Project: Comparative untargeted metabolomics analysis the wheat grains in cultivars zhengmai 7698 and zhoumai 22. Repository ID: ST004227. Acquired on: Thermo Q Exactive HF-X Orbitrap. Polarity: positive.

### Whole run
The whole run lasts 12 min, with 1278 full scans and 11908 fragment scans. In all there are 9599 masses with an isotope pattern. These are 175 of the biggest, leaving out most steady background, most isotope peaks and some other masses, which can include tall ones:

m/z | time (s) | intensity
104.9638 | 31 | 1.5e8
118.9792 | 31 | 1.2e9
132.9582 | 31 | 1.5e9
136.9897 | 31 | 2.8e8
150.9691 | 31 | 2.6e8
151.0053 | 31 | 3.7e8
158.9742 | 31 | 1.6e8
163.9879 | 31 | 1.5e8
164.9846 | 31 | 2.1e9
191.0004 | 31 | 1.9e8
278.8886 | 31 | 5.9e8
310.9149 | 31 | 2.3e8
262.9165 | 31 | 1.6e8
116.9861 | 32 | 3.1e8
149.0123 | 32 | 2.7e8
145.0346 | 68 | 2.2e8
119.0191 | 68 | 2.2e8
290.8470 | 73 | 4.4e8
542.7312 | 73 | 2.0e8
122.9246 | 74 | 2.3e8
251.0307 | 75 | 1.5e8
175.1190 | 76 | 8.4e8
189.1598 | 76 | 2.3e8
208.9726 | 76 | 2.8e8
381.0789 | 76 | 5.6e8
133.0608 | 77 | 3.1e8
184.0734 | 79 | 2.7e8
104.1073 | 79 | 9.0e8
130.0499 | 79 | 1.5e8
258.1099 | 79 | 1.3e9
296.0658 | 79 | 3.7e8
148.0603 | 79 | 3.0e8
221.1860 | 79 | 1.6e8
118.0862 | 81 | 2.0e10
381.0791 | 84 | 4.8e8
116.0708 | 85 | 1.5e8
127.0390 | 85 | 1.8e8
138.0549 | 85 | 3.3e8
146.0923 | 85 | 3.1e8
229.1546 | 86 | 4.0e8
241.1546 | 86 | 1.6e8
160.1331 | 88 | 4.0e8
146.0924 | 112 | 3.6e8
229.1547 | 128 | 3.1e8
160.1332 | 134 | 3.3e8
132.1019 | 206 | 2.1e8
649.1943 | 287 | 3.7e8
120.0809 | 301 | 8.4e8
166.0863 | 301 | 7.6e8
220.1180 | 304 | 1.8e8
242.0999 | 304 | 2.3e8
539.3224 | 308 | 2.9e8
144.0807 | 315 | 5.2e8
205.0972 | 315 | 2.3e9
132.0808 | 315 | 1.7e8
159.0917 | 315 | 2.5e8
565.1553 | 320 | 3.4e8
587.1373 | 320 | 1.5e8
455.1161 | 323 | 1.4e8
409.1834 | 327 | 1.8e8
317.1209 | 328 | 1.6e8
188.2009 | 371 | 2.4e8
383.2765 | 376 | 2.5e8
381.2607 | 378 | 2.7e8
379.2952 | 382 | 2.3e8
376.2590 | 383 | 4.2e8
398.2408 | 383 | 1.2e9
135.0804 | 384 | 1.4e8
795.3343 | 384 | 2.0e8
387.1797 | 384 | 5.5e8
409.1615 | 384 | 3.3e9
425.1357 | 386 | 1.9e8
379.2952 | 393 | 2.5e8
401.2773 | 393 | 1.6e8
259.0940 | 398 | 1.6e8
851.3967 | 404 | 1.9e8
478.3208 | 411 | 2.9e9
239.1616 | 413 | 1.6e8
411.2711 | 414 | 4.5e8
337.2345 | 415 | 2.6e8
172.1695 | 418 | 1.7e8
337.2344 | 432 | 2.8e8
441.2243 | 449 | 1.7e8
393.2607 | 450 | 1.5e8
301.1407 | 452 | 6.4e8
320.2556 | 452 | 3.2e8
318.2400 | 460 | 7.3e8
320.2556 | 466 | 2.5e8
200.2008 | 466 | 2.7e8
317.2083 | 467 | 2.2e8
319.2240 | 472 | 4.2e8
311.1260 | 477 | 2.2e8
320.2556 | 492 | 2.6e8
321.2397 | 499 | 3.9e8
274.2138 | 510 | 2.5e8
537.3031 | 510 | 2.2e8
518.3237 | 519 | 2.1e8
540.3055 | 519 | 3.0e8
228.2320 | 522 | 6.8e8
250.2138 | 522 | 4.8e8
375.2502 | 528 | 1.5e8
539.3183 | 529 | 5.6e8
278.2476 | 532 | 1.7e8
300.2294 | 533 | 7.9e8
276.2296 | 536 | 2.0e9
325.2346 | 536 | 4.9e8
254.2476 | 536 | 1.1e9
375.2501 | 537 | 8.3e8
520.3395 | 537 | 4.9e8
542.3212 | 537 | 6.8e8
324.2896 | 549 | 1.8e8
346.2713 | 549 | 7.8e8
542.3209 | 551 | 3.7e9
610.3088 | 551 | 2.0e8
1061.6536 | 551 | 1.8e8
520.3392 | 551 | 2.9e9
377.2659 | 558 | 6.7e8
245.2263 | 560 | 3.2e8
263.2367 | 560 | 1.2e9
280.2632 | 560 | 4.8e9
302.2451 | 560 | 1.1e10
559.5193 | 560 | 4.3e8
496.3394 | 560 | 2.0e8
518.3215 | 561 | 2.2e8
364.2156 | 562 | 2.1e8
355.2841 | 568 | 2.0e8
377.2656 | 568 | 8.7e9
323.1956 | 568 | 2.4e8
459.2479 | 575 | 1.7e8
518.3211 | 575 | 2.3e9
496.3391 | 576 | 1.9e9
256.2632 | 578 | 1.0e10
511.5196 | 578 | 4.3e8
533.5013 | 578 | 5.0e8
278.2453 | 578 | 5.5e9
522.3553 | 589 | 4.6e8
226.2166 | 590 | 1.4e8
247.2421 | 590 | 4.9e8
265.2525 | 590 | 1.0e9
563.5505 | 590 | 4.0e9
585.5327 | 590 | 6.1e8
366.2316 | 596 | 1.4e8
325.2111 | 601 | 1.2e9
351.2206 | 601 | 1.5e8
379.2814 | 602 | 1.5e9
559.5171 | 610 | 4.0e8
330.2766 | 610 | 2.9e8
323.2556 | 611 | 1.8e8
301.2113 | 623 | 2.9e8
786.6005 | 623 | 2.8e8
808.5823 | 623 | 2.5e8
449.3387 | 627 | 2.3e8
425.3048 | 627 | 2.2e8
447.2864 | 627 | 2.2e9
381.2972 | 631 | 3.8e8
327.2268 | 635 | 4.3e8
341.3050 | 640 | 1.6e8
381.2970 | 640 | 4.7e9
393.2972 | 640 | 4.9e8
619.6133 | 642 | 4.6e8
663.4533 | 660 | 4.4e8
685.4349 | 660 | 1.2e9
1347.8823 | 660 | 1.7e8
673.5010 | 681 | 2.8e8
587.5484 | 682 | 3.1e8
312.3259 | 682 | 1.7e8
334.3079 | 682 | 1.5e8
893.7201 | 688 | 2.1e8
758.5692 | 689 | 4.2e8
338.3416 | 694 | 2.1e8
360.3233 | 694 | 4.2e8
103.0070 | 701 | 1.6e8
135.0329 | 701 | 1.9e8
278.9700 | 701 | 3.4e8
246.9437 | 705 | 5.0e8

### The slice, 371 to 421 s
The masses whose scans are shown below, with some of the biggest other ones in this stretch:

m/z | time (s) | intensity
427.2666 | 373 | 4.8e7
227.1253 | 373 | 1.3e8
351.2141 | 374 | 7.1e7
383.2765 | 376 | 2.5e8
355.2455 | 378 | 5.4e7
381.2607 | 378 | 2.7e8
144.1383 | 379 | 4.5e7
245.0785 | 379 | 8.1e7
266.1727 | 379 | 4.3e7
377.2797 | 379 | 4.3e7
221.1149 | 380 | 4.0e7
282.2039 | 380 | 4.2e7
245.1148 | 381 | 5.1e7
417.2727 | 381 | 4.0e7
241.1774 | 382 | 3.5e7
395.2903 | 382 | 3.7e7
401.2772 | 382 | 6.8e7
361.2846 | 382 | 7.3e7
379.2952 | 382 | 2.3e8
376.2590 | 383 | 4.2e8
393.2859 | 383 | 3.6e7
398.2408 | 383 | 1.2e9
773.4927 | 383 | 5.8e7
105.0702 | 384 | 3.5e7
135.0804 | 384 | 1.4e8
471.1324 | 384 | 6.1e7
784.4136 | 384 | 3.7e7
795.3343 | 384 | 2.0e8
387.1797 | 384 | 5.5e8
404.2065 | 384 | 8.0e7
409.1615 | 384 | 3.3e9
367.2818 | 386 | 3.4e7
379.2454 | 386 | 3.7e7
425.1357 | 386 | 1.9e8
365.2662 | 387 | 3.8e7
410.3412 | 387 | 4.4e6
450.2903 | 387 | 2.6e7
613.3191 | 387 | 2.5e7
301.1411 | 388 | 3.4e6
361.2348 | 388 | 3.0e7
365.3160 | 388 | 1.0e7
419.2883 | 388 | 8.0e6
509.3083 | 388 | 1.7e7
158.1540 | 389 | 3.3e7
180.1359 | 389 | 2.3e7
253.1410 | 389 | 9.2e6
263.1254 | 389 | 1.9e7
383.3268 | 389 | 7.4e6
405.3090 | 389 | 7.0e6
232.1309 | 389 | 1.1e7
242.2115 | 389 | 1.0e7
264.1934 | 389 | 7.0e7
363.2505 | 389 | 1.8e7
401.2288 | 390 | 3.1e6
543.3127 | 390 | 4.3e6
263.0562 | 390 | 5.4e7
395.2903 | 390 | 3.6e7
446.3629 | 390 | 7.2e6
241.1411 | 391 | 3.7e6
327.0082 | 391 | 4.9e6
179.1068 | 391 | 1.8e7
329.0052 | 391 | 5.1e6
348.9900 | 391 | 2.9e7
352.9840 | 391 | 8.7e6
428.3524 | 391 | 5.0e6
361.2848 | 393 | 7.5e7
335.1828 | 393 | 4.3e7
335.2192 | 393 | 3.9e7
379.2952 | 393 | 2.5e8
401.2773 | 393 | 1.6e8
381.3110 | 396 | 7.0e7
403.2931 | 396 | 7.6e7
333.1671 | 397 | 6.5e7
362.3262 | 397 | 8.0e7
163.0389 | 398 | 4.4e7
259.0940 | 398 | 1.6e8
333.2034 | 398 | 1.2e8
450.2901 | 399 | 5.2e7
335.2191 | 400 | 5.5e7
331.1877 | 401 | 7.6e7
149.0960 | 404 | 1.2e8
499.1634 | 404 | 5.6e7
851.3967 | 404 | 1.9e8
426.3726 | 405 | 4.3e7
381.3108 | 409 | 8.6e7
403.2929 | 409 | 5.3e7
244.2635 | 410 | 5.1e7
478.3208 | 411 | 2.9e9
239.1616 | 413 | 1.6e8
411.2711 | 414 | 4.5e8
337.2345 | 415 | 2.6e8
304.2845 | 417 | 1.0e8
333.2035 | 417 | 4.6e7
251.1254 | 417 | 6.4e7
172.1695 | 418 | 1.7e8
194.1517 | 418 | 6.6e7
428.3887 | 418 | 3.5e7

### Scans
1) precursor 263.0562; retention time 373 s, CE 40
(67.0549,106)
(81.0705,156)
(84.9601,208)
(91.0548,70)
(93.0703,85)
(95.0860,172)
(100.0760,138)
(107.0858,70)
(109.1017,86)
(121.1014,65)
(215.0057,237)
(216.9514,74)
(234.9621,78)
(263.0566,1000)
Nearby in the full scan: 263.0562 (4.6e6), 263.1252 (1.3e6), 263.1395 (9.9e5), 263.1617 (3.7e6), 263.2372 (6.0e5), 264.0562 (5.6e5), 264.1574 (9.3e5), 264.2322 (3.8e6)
Low-mass fragments fit 100.0760 C5H10NO+, 93.0703 C7H9+, 91.0548 C7H7+, 67.0549 C5H7+. Possible markers: 91.0548 (benzyl or tropylium). Formula: undetermined. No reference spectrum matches. The spectrum may be mixed.

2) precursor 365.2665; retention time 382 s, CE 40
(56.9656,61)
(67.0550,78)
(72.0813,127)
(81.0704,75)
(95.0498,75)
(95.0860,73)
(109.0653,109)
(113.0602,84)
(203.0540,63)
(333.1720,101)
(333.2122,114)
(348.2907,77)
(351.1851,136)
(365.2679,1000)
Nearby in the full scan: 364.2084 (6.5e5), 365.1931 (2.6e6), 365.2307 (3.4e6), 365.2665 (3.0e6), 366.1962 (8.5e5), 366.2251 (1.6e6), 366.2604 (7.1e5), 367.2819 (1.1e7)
Low-mass fragments fit 113.0602 C6H9O2+, 109.0653 C7H9O+, 95.0860 C7H11+, 95.0498 C6H7O+, 81.0704 C6H9+, 72.0813 C4H10N+, 67.0550 C5H7+. Formula: undetermined. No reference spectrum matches. The spectrum may be mixed.

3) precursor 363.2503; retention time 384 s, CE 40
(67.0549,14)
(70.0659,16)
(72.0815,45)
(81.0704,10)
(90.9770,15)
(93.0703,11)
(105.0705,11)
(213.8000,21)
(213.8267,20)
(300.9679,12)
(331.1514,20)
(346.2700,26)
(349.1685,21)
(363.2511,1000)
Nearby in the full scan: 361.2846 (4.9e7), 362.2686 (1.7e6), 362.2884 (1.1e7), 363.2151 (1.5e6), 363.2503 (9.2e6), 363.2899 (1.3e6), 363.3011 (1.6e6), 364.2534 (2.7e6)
Low-mass fragments fit 105.0705 C8H9+, 93.0703 C7H9+, 81.0704 C6H9+, 72.0815 C4H10N+, 70.0659 C4H8N+, 67.0549 C5H7+. Possible markers: 70.0659 (proline immonium). Formula: undetermined. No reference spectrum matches.

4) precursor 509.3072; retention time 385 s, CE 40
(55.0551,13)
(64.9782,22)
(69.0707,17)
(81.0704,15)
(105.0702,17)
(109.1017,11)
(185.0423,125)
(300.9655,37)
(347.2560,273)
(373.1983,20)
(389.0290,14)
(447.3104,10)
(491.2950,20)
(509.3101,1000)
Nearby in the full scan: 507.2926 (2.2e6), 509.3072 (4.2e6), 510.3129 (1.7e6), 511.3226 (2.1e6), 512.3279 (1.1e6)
Ion C26H46NaO8+, likely [M+Na]+ of C26H46O8; structure open. This scan alone may not settle the call.
Annotated peaks: 509.3101: C26H46NaO8+ (precursor); 347.2560: C20H36NaO3+; 185.0423: C6H10NaO5+; 105.0702: C8H9+; 81.0704: C6H9+; 69.0707: C5H9+; 55.0551: C4H7+

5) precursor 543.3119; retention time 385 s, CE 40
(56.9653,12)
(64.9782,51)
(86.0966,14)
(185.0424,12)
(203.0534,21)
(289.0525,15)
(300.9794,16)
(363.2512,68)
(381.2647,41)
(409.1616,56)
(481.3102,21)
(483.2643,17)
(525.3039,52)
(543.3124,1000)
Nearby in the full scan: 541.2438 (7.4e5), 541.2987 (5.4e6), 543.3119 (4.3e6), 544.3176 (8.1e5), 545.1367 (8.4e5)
Precursor loses H2O to 525.3039. Low-mass fragments fit 86.0966 C5H12N+. Possible markers: 86.0966 (leucine or isoleucine immonium). Formula: undetermined. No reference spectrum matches.

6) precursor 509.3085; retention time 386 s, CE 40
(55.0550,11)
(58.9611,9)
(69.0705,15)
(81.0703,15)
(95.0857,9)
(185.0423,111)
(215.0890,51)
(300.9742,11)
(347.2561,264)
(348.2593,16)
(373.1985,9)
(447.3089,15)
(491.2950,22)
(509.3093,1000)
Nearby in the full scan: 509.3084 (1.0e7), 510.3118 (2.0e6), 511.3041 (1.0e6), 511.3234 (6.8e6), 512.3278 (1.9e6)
Ion C26H46NaO8+, likely [M+Na]+ of C26H46O8; structure open.
Annotated peaks: 509.3093: C26H46NaO8+ (precursor); 447.3089: C25H44NaO5+ loss of CH2O3; 347.2561: C20H36NaO3+; 215.0890: C8H16NaO5+; 185.0423: C6H10NaO5+; 81.0703: C6H9+; 69.0705: C5H9+; 55.0550: C4H7+

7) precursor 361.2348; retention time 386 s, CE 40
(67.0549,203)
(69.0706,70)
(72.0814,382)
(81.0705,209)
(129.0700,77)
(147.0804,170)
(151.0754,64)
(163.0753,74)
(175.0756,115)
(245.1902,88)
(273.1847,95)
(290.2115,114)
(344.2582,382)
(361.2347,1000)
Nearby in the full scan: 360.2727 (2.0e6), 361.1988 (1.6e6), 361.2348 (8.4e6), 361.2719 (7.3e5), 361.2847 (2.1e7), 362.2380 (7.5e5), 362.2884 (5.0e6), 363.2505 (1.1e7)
Low-mass fragments fit 129.0700 C10H9+, 81.0705 C6H9+, 72.0814 C4H10N+, 69.0706 C5H9+, 67.0549 C5H7+. Formula: undetermined. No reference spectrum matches. The spectrum may be mixed.

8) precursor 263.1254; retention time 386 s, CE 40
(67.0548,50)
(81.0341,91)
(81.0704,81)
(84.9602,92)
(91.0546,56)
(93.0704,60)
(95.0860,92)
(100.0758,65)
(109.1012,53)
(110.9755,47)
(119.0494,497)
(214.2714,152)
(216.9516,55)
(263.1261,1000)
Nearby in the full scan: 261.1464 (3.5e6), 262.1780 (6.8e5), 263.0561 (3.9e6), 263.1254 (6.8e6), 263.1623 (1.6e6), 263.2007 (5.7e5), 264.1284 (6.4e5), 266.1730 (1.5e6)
Low-mass fragments fit 109.1012 C8H13+, 100.0758 C5H10NO+, 95.0860 C7H11+, 93.0704 C7H9+, 91.0546 C7H7+, 81.0704 C6H9+, 81.0341 C5H5O+, 67.0548 C5H7+. Formula: undetermined. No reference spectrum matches.

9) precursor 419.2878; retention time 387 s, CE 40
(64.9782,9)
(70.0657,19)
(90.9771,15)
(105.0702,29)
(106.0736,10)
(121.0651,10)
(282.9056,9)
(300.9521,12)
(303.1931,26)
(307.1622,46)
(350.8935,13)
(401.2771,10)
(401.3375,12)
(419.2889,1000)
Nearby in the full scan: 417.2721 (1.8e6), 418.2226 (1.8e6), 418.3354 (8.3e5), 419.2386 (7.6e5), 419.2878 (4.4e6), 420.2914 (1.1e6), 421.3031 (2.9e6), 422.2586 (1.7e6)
Tentative composition C22H40N2NaO4+. This ion alone may not settle the call.

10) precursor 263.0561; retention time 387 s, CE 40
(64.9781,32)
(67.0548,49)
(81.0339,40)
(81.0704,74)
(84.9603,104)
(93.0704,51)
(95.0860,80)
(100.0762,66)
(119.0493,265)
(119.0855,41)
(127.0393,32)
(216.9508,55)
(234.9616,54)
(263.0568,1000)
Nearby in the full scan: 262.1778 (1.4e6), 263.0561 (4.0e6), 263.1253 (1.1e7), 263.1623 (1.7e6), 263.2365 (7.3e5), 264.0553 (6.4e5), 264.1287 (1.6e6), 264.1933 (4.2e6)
Low-mass fragments fit 127.0393 C6H7O3+, 119.0855 C9H11+, 100.0762 C5H10NO+, 93.0704 C7H9+, 81.0339 C5H5O+, 67.0548 C5H7+. Formula: undetermined. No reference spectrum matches. The spectrum may be mixed.

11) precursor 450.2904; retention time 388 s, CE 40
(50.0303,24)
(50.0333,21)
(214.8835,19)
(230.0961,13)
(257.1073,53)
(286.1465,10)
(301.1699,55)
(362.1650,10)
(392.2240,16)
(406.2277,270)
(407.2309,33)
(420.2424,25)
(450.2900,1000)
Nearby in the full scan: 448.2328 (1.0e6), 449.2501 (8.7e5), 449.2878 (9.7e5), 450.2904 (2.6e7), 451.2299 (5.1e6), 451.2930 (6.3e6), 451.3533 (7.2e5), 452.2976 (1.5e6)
Tentative composition C31H36N3+.
Annotated peaks: 450.2900: C31H36N3+ (precursor); 406.2277: C28H28N3+ loss of C3H8; 301.1699: C21H21N2+; 257.1073: C18H13N2+

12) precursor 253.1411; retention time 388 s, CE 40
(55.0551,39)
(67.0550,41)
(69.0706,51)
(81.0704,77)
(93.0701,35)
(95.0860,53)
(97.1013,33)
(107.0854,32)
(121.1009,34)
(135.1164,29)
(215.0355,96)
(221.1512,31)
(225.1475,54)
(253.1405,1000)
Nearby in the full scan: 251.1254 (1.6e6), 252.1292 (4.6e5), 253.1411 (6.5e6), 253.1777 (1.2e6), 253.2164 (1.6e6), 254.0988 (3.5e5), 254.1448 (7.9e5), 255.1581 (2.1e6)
Ion C12H22NaO4+, likely [M+Na]+ of C12H22O4; structure open.
Ranked candidates for C12H22O4 [M+Na]+: 15% Dodecanedioic acid, O=C(O)CCCCCCCCCCC(=O)O; 5% 11-methoxy-11-oxoundecanoic acid, COC(=O)CCCCCCCCCC(=O)O; 80% other
Annotated peaks: 253.1405: C12H22NaO4+ (precursor); 225.1475: C11H22NaO3+ loss of CO; 135.1164: C10H15+; 121.1009: C9H13+; 107.0854: C8H11+; 97.1013: C7H13+; 95.0860: C7H11+; 93.0701: C7H9+; 81.0704: C6H9+; 69.0706: C5H9+; 67.0550: C5H7+; 55.0551: C4H7+

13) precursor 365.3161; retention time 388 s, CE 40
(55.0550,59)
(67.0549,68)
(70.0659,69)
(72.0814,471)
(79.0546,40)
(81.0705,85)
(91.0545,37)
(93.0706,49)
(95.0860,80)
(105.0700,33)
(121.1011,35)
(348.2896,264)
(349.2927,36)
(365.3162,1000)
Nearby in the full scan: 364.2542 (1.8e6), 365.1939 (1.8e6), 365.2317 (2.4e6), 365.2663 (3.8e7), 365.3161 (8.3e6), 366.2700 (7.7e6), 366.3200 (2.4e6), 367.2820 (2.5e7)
Tentatively the lipid FA 18:3;O amide of putrescine (C22H40N2O2, [M+H]+). The spectrum may be mixed.
Annotated peaks: 365.3162: C22H41N2O2+ (precursor); 348.2896: C22H38NO2+ loss of NH3; 121.1011: C9H13+; 105.0700: C8H9+; 95.0860: C7H11+; 93.0706: C7H9+; 91.0545: C7H7+; 81.0705: C6H9+; 79.0546: C6H7+; 72.0814: C4H10N+; 70.0659: C4H8N+; 67.0549: C5H7+; 55.0550: C4H7+

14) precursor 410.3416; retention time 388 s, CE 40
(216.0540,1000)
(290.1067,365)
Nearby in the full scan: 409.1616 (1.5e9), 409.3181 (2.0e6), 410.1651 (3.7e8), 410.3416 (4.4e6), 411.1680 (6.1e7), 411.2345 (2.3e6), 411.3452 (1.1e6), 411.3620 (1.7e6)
Ion formula C28H44NO+; adduct and structure open. This scan alone may not settle the call. The spectrum may be mixed.

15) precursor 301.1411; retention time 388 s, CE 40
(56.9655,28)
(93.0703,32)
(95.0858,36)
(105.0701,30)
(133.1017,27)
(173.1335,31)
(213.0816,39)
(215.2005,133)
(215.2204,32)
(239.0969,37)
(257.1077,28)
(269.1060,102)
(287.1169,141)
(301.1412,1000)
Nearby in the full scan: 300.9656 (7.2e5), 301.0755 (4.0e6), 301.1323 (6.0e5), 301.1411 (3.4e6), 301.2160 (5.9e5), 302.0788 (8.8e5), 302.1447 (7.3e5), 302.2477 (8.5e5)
Tentative composition C16H22NaO4+. The spectrum may be mixed.

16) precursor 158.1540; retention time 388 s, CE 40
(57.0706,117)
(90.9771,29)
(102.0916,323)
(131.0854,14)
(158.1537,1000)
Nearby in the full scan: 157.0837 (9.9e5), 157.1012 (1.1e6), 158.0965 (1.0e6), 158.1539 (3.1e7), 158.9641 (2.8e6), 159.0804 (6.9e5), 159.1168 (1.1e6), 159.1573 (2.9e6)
Ion C9H20NO+, likely [M+H]+ of C9H19NO; structure open.
Annotated peaks: 158.1537: C9H20NO+ (precursor); 102.0916: C5H12NO+ loss of C4H8; 57.0706: C4H9+

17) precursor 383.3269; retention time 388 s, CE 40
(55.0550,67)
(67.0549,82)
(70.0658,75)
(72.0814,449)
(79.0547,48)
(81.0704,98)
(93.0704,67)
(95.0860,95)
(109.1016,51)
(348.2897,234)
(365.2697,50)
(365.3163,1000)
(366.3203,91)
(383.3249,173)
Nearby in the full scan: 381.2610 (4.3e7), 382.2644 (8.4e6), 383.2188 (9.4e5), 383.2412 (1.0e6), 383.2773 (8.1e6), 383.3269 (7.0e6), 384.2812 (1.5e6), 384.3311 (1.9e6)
Ion C22H43N2O3+, likely [M+H]+ of C22H42N2O3; structure open.
Annotated peaks: 383.3249: C22H43N2O3+ (precursor); 365.3163: C22H41N2O2+ loss of H2O; 348.2897: C22H38NO2+ loss of H2O + NH3; 109.1016: C8H13+; 95.0860: C7H11+; 93.0704: C7H9+; 81.0704: C6H9+; 79.0547: C6H7+; 72.0814: C4H10N+; 70.0658: C4H8N+; 67.0549: C5H7+; 55.0550: C4H7+

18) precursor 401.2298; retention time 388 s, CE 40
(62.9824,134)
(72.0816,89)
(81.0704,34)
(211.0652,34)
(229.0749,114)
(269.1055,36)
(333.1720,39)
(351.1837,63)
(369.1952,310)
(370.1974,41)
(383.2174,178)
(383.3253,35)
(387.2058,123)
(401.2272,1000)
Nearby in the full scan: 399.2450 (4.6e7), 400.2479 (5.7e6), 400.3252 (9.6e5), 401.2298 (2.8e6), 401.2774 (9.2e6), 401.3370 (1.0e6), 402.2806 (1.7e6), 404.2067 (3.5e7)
Tentative composition C22H34NaO5+. This spectrum alone may not be enough to confirm it. The spectrum may be mixed.

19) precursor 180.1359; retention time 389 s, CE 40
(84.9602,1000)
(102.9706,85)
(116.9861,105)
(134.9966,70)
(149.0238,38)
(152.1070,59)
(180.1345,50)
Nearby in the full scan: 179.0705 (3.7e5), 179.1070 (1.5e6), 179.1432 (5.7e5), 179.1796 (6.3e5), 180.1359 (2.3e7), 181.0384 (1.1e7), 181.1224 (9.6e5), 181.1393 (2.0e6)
Comes out with scan 16, and the two masses fit one molecule, C9H19NO, as [M+H]+ there and [M+Na]+ here. The ion is then C9H19NNaO+.

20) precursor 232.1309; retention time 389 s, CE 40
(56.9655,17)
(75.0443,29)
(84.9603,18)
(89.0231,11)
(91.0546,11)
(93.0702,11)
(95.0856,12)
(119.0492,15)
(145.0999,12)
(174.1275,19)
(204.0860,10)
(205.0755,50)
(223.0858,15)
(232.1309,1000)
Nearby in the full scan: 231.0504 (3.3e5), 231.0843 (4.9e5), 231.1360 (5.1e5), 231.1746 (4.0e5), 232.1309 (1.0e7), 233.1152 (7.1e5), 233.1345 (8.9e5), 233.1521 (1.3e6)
Low-mass fragments fit 95.0856 C7H11+, 93.0702 C7H9+, 91.0546 C7H7+, 89.0231 C3H5O3+, 75.0443 C3H7O2+. Possible markers: 91.0546 (benzyl or tropylium). Formula: undetermined. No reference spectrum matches.

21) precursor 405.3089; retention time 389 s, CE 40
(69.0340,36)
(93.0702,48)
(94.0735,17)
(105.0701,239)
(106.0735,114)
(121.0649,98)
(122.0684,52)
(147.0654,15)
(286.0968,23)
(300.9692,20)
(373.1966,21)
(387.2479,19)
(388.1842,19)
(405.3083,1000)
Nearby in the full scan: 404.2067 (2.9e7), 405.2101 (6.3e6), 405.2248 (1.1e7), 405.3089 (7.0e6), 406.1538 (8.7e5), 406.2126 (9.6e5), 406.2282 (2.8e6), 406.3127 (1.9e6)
Comes out with scan 17, and the two masses fit one molecule, C22H42N2O3, as [M+H]+ there and [M+Na]+ here. The ion is then C22H42N2NaO3+.
Annotated peaks: 405.3083: C22H42N2NaO3+ (precursor); 121.0649: C8H9O+; 105.0701: C8H9+; 93.0702: C7H9+; 69.0340: C4H5O+

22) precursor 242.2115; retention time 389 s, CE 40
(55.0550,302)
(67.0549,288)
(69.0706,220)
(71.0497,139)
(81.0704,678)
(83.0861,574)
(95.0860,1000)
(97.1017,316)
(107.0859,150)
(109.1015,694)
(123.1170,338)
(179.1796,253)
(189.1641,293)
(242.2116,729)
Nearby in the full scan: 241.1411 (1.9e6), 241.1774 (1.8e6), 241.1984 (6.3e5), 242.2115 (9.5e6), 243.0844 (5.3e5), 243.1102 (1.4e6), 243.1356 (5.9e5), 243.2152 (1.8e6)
Ion formula C14H28NO2+; adduct and structure open.
Annotated peaks: 242.2116: C14H28NO2+ (precursor); 189.1641: C14H21+ loss of 2 H2O + NH3; 179.1796: C13H23+ loss of CH5NO2; 123.1170: C9H15+; 109.1015: C8H13+; 107.0859: C8H11+; 97.1017: C7H13+; 95.0860: C7H11+; 83.0861: C6H11+; 81.0704: C6H9+; 71.0497: C4H7O+; 69.0706: C5H9+; 67.0549: C5H7+; 55.0550: C4H7+

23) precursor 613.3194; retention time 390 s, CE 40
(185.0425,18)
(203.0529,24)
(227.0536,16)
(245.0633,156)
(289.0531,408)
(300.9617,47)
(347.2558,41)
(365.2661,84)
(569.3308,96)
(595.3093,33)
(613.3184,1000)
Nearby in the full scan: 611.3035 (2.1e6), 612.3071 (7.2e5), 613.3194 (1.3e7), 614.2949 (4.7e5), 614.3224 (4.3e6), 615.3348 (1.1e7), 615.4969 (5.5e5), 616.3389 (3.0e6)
Tentative composition C29H50NaO12+.
Annotated peaks: 613.3184: C29H50NaO12+ (precursor); 595.3093: C29H48NaO11+ loss of H2O; 569.3308: C28H50NaO10+ loss of CO2; 365.2661: C20H38NaO4+; 347.2558: C20H36NaO3+; 289.0531: C9H14NaO9+; 245.0633: C8H14NaO7+; 227.0536: C8H12NaO6+; 203.0529: C6H12NaO6+; 185.0425: C6H10NaO5+

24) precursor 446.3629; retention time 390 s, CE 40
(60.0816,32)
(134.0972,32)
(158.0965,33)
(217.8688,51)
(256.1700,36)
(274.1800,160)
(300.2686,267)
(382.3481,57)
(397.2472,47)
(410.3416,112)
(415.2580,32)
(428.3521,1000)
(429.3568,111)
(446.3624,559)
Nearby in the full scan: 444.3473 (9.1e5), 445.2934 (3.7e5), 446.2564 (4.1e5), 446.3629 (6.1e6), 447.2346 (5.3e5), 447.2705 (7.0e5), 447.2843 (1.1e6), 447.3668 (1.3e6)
Ion formula C28H48NO3+; adduct and structure open.
Annotated peaks: 446.3624: C28H48NO3+ (precursor); 428.3521: C28H46NO2+ loss of H2O; 410.3416: C28H44NO+ loss of 2 H2O; 382.3481: C27H44N+ loss of CH2O2 + H2O; 300.2686: C21H34N+

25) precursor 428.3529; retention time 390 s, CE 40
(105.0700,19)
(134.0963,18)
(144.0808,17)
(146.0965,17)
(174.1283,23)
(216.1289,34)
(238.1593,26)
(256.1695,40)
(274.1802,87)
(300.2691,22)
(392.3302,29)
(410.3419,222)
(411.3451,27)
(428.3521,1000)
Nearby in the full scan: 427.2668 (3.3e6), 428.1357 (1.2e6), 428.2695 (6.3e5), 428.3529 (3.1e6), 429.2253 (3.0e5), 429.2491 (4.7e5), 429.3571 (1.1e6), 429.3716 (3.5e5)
Tentative composition C28H46NO2+.
Annotated peaks: 428.3521: C28H46NO2+ (precursor); 410.3419: C28H44NO+ loss of H2O; 300.2691: C21H34N+; 274.1802: C17H24NO2+; 256.1695: C17H22NO+; 174.1283: C12H16N+; 146.0965: C10H12N+; 144.0808: C10H10N+; 134.0963: C9H12N+; 105.0700: C8H9+

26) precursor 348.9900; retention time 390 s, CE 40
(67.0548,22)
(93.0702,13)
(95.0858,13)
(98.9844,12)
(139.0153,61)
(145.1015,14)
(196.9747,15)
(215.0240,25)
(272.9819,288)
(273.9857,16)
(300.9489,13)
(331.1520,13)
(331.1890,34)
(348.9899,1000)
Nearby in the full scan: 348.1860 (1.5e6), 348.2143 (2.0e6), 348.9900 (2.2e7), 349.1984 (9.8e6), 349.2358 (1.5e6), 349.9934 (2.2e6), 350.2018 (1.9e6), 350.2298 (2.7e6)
[M+Na]+ of C9H18Cl3O4P; probably Tris(1-chloro-2-propyl)phosphate, CC(CCl)OP(=O)(OC(C)CCl)OC(C)CCl or a near isomer. Class: Organic phosphoric acids and derivatives.
Ranked candidates for C9H18Cl3O4P [M+Na]+: 45% Tris(1-chloro-2-propyl)phosphate, CC(CCl)OP(=O)(OC(C)CCl)OC(C)CCl; 7% Tris(3-chloropropyl) phosphate, O=P(OCCCCl)(OCCCCl)OCCCCl; 6% bis(1-chloropropan-2-yl) 2-chloropropyl phosphate, CC(Cl)COP(=O)(OC(C)CCl)OC(C)CCl; 6% Tris(2-chloropropyl) phosphate, CC(Cl)COP(=O)(OCC(C)Cl)OCC(C)Cl; 36% other
Annotated peaks: 348.9899: C9H18Cl3NaO4P+ (precursor); 272.9819: C6H13Cl2NaO4P+ loss of C3H5Cl; 95.0858: C7H11+; 93.0702: C7H9+; 67.0548: C5H7+

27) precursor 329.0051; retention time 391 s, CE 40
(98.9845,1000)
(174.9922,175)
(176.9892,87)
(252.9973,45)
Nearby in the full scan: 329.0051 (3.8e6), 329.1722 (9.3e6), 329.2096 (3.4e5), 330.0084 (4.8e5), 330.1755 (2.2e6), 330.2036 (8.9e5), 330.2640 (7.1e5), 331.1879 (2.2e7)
Tentative composition C9H19Cl3O4P+. What was isolated is the M+2 isotope of that ion. The spectrum may be mixed.

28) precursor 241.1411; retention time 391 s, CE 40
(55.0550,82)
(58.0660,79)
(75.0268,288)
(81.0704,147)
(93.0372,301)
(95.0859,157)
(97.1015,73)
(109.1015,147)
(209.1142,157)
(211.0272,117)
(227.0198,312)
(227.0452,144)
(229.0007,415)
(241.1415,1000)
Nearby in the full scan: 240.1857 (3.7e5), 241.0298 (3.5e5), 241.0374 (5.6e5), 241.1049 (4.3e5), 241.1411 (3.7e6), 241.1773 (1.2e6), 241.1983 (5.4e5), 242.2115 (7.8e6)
Ion C11H22NaO4+, likely [M+Na]+ of C11H22O4; structure open.

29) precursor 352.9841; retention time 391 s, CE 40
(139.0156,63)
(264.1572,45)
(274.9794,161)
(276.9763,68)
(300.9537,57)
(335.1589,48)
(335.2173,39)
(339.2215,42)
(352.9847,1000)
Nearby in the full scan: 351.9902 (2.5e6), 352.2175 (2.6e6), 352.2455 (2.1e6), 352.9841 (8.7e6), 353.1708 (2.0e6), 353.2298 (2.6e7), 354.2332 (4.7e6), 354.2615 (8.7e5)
Reads as inorganic or metal-containing ion. The spectrum may be mixed.

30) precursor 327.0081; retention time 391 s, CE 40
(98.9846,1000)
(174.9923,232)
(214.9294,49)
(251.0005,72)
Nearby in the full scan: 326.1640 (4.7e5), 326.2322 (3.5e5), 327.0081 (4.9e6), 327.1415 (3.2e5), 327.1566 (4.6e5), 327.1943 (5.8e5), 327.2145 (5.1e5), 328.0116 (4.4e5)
Elutes with scan 26, and together they fit one molecule, C9H18Cl3O4P, as [M+Na]+ there and [M+H]+ here. The ion is then C9H19Cl3O4P+.

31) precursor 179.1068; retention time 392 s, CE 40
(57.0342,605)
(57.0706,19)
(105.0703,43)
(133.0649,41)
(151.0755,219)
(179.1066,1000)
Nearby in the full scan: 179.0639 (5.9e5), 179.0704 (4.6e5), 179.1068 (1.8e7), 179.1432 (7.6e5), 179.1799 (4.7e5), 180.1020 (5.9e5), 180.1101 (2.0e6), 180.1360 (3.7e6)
Ion C11H15O2+, likely [M+H]+ of C11H14O2; structure open.
Annotated peaks: 179.1066: C11H15O2+ (precursor); 151.0755: C9H11O2+ loss of C2H4; 133.0649: C9H9O+ loss of C2H6O; 105.0703: C8H9+ loss of C3H6O2; 57.0342: C3H5O+

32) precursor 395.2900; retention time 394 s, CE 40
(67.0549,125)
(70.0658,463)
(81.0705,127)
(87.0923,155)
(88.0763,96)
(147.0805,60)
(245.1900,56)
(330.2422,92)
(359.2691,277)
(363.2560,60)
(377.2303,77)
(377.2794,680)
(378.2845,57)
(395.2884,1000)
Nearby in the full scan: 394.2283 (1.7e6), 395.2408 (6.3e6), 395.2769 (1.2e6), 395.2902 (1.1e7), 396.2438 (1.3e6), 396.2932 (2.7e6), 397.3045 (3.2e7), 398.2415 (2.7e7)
Precursor loses H2O to 377.2794, 2 H2O to 359.2691. Low-mass fragments fit 88.0763 C4H10NO+, 87.0923 C4H11N2+, 81.0705 C6H9+, 70.0658 C4H8N+, 67.0549 C5H7+. Possible markers: 70.0658 (proline immonium). Formula: undetermined. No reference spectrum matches.

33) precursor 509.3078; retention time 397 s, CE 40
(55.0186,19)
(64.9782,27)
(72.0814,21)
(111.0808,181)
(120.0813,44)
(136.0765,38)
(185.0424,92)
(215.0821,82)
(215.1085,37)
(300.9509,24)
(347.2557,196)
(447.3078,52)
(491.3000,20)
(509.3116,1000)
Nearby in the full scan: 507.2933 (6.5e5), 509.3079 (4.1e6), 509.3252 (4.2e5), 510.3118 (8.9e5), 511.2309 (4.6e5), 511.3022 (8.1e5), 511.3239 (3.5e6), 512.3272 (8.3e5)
Precursor loses H2O to 491.3000, C6H10O5 to 347.2557. Low-mass fragments fit 136.0765 C8H10NO+, 120.0813 C8H10N+, 111.0808 C7H11O+, 72.0814 C4H10N+. Possible markers: 136.0765 (tyrosine immonium), 120.0813 (phenylalanine immonium). Formula: undetermined. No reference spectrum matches.

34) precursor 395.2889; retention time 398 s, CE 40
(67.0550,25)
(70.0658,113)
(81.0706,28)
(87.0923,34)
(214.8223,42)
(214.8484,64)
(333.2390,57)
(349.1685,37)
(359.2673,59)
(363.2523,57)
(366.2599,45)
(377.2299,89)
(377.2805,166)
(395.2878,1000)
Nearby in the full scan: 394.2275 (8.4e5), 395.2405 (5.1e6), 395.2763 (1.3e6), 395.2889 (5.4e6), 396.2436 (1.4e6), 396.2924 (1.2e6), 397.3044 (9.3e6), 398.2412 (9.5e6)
Precursor loses H2O to 377.2805. Low-mass fragments fit 87.0923 C4H11N2+, 81.0706 C6H9+, 70.0658 C4H8N+, 67.0550 C5H7+. Possible markers: 70.0658 (proline immonium). Formula: undetermined. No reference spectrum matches. The spectrum may be mixed.

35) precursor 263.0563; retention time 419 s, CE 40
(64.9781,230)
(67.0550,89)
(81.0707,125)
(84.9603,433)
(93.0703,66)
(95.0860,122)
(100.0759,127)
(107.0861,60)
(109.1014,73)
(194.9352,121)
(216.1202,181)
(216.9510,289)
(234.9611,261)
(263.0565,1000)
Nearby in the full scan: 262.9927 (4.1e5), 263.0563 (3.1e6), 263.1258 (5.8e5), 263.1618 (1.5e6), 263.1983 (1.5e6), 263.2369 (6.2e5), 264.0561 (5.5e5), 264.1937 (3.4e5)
Low-mass fragments fit 100.0759 C5H10NO+, 93.0703 C7H9+, 67.0550 C5H7+. Formula: undetermined. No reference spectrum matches. The spectrum may be mixed.

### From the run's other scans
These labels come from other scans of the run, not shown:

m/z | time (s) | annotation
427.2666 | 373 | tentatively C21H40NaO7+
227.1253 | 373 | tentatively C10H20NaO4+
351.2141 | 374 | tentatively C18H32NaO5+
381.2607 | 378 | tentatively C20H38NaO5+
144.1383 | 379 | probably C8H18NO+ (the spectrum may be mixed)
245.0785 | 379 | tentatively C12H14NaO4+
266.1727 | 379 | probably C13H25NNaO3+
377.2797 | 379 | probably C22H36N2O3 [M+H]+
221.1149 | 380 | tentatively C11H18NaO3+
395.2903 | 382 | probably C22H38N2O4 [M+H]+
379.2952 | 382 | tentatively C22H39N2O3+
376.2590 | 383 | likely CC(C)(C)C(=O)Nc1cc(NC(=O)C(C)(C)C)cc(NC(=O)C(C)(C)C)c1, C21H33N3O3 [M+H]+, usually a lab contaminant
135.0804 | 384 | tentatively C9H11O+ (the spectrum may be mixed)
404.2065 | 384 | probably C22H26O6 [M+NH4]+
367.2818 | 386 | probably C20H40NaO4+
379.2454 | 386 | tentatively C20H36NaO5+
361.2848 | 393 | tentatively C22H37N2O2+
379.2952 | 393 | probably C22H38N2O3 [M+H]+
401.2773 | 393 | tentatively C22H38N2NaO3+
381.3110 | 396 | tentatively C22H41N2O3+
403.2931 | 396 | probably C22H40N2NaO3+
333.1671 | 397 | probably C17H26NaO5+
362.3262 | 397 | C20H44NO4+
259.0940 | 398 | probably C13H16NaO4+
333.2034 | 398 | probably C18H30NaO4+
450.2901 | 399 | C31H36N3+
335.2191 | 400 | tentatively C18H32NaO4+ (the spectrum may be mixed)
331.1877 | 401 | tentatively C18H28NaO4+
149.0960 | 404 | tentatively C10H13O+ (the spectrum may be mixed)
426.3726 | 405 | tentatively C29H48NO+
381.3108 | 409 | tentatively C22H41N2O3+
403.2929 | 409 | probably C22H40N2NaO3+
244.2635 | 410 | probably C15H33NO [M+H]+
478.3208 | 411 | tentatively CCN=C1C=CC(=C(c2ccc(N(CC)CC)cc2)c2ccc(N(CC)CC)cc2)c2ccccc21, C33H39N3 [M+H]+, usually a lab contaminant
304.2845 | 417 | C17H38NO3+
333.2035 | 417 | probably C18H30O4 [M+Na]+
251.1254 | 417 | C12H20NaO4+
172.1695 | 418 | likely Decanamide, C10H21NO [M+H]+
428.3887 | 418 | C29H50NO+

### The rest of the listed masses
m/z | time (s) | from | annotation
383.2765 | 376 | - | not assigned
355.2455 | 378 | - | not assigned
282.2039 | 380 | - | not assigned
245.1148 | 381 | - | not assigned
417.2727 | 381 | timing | probably [M+Na]+ of the molecule that gives 395.2903 (C22H38N2O4)
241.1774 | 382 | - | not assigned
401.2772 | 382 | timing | probably [M+Na]+ of the molecule that gives 379.2952 (tentatively C22H38N2O3)
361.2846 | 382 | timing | probably [M+H-H2O]+ of the molecule that gives 379.2952 (tentatively C22H38N2O3)
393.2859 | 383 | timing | probably [M+NH4]+ of the molecule that gives 376.2590 (C21H33N3O3), usually a lab contaminant
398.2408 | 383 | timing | probably [M+Na]+ of the molecule that gives 376.2590 (C21H33N3O3), usually a lab contaminant
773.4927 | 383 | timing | probably [2M+Na]+ of the molecule that gives 376.2590 (C21H33N3O3), usually a lab contaminant
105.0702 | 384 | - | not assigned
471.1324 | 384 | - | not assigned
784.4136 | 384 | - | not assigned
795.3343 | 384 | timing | probably [2M+Na]+ of the molecule that gives 404.2065 (C22H26O6)
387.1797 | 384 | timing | probably [M+H]+ of the molecule that gives 404.2065 (C22H26O6)
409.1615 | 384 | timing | probably [M+Na]+ of the molecule that gives 404.2065 (C22H26O6)
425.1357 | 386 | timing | probably [M+K]+ of the molecule that gives 404.2065 (C22H26O6)
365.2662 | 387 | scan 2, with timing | probably an in-source fragment of the molecule that gives 613.3191 (tentatively C29H50NaO12+)
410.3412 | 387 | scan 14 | probably C28H44NO+ (the spectrum may be mixed)
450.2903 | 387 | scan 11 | tentatively C31H36N3+
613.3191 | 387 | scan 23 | tentatively C29H50NaO12+
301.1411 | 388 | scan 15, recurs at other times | tentatively C16H22NaO4+ (the spectrum may be mixed) (perhaps background, or a peak's tail)
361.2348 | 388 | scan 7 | not assigned
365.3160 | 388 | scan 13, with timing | tentatively FA 18:3;O amide of putrescine, C22H40N2O2 [M+H]+ (the spectrum may be mixed), though it may just be [M+H-H2O]+ of the molecule that gives 383.3268 (C22H42N2O3)
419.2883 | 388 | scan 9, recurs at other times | tentatively C22H40N2NaO4+ (perhaps background, or a peak's tail)
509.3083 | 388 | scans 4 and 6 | probably C26H46O8 [M+Na]+
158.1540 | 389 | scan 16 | probably C9H19NO [M+H]+
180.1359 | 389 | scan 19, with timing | probably [M+Na]+ of the molecule that gives 158.1540 (C9H19NO)
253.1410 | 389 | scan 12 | probably C12H22O4 [M+Na]+
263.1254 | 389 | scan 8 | not assigned
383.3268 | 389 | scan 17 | probably C22H42N2O3 [M+H]+
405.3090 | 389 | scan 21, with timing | probably [M+Na]+ of the molecule that gives 383.3268 (C22H42N2O3)
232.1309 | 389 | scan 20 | not assigned
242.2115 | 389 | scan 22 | C14H28NO2+
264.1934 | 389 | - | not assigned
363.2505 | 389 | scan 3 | not assigned
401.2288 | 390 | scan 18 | tentatively C22H34NaO5+ (the spectrum may be mixed)
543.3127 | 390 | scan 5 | not assigned
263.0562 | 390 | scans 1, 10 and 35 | not assigned
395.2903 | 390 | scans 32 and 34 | not assigned
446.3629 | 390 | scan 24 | C28H48NO3+
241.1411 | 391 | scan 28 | probably C11H22O4 [M+Na]+
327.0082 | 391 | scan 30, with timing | probably [M+H]+ of the molecule that gives 348.9900 (likely Tris(1-chloro-2-propyl)phosphate or an isomer), usually a lab contaminant
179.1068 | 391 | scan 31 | probably C11H14O2 [M+H]+
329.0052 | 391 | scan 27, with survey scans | probably an isotope peak of 327.0082
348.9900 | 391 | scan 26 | likely Tris(1-chloro-2-propyl)phosphate or an isomer, C9H18Cl3O4P [M+Na]+, usually a lab contaminant
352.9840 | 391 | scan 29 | probably an inorganic or metal-containing ion
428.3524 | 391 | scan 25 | tentatively C28H46NO2+
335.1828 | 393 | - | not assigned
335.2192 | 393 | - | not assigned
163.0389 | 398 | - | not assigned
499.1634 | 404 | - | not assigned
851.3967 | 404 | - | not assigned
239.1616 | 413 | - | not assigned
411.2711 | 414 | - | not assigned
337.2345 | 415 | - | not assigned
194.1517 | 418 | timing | probably [M+Na]+ of the molecule that gives 172.1695 (likely Decanamide)

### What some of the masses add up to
- At 382 s, 2 masses probably come from one molecule, C22H38N2O4: 395.2903 [M+H]+ and 417.2727 [M+Na]+.
- At 382 s, 3 masses probably come from one molecule, C22H38N2O3: 379.2952 [M+H]+, 401.2772 [M+Na]+ and 361.2846 [M+H-H2O]+.
- At 383 s, 4 masses probably come from one molecule, likely CC(C)(C)C(=O)Nc1cc(NC(=O)C(C)(C)C)cc(NC(=O)C(C)(C)C)c1 (C21H33N3O3), usually a lab contaminant: 376.2590 [M+H]+, 398.2408 [M+Na]+, 393.2859 [M+NH4]+ and 773.4927 [2M+Na]+.
- At 384 s, 5 masses probably come from one molecule, C22H26O6: 404.2065 [M+NH4]+, 387.1797 [M+H]+, 409.1615 [M+Na]+, 425.1357 [M+K]+ and 795.3343 [2M+Na]+.
- At 389 s, 2 masses probably come from one molecule, C9H19NO: 158.1540 [M+H]+ and 180.1359 [M+Na]+.
- At 389 s, 2 masses probably come from one molecule, C22H42N2O3: 383.3268 [M+H]+ and 405.3090 [M+Na]+.
- At 391 s, 2 masses probably come from one molecule, likely Tris(1-chloro-2-propyl)phosphate or an isomer (C9H18Cl3O4P), usually a lab contaminant: 348.9900 [M+Na]+ and 327.0082 [M+H]+.
- At 418 s, 2 masses probably come from one molecule, likely Decanamide (C10H21NO): 172.1695 [M+H]+ and 194.1517 [M+Na]+.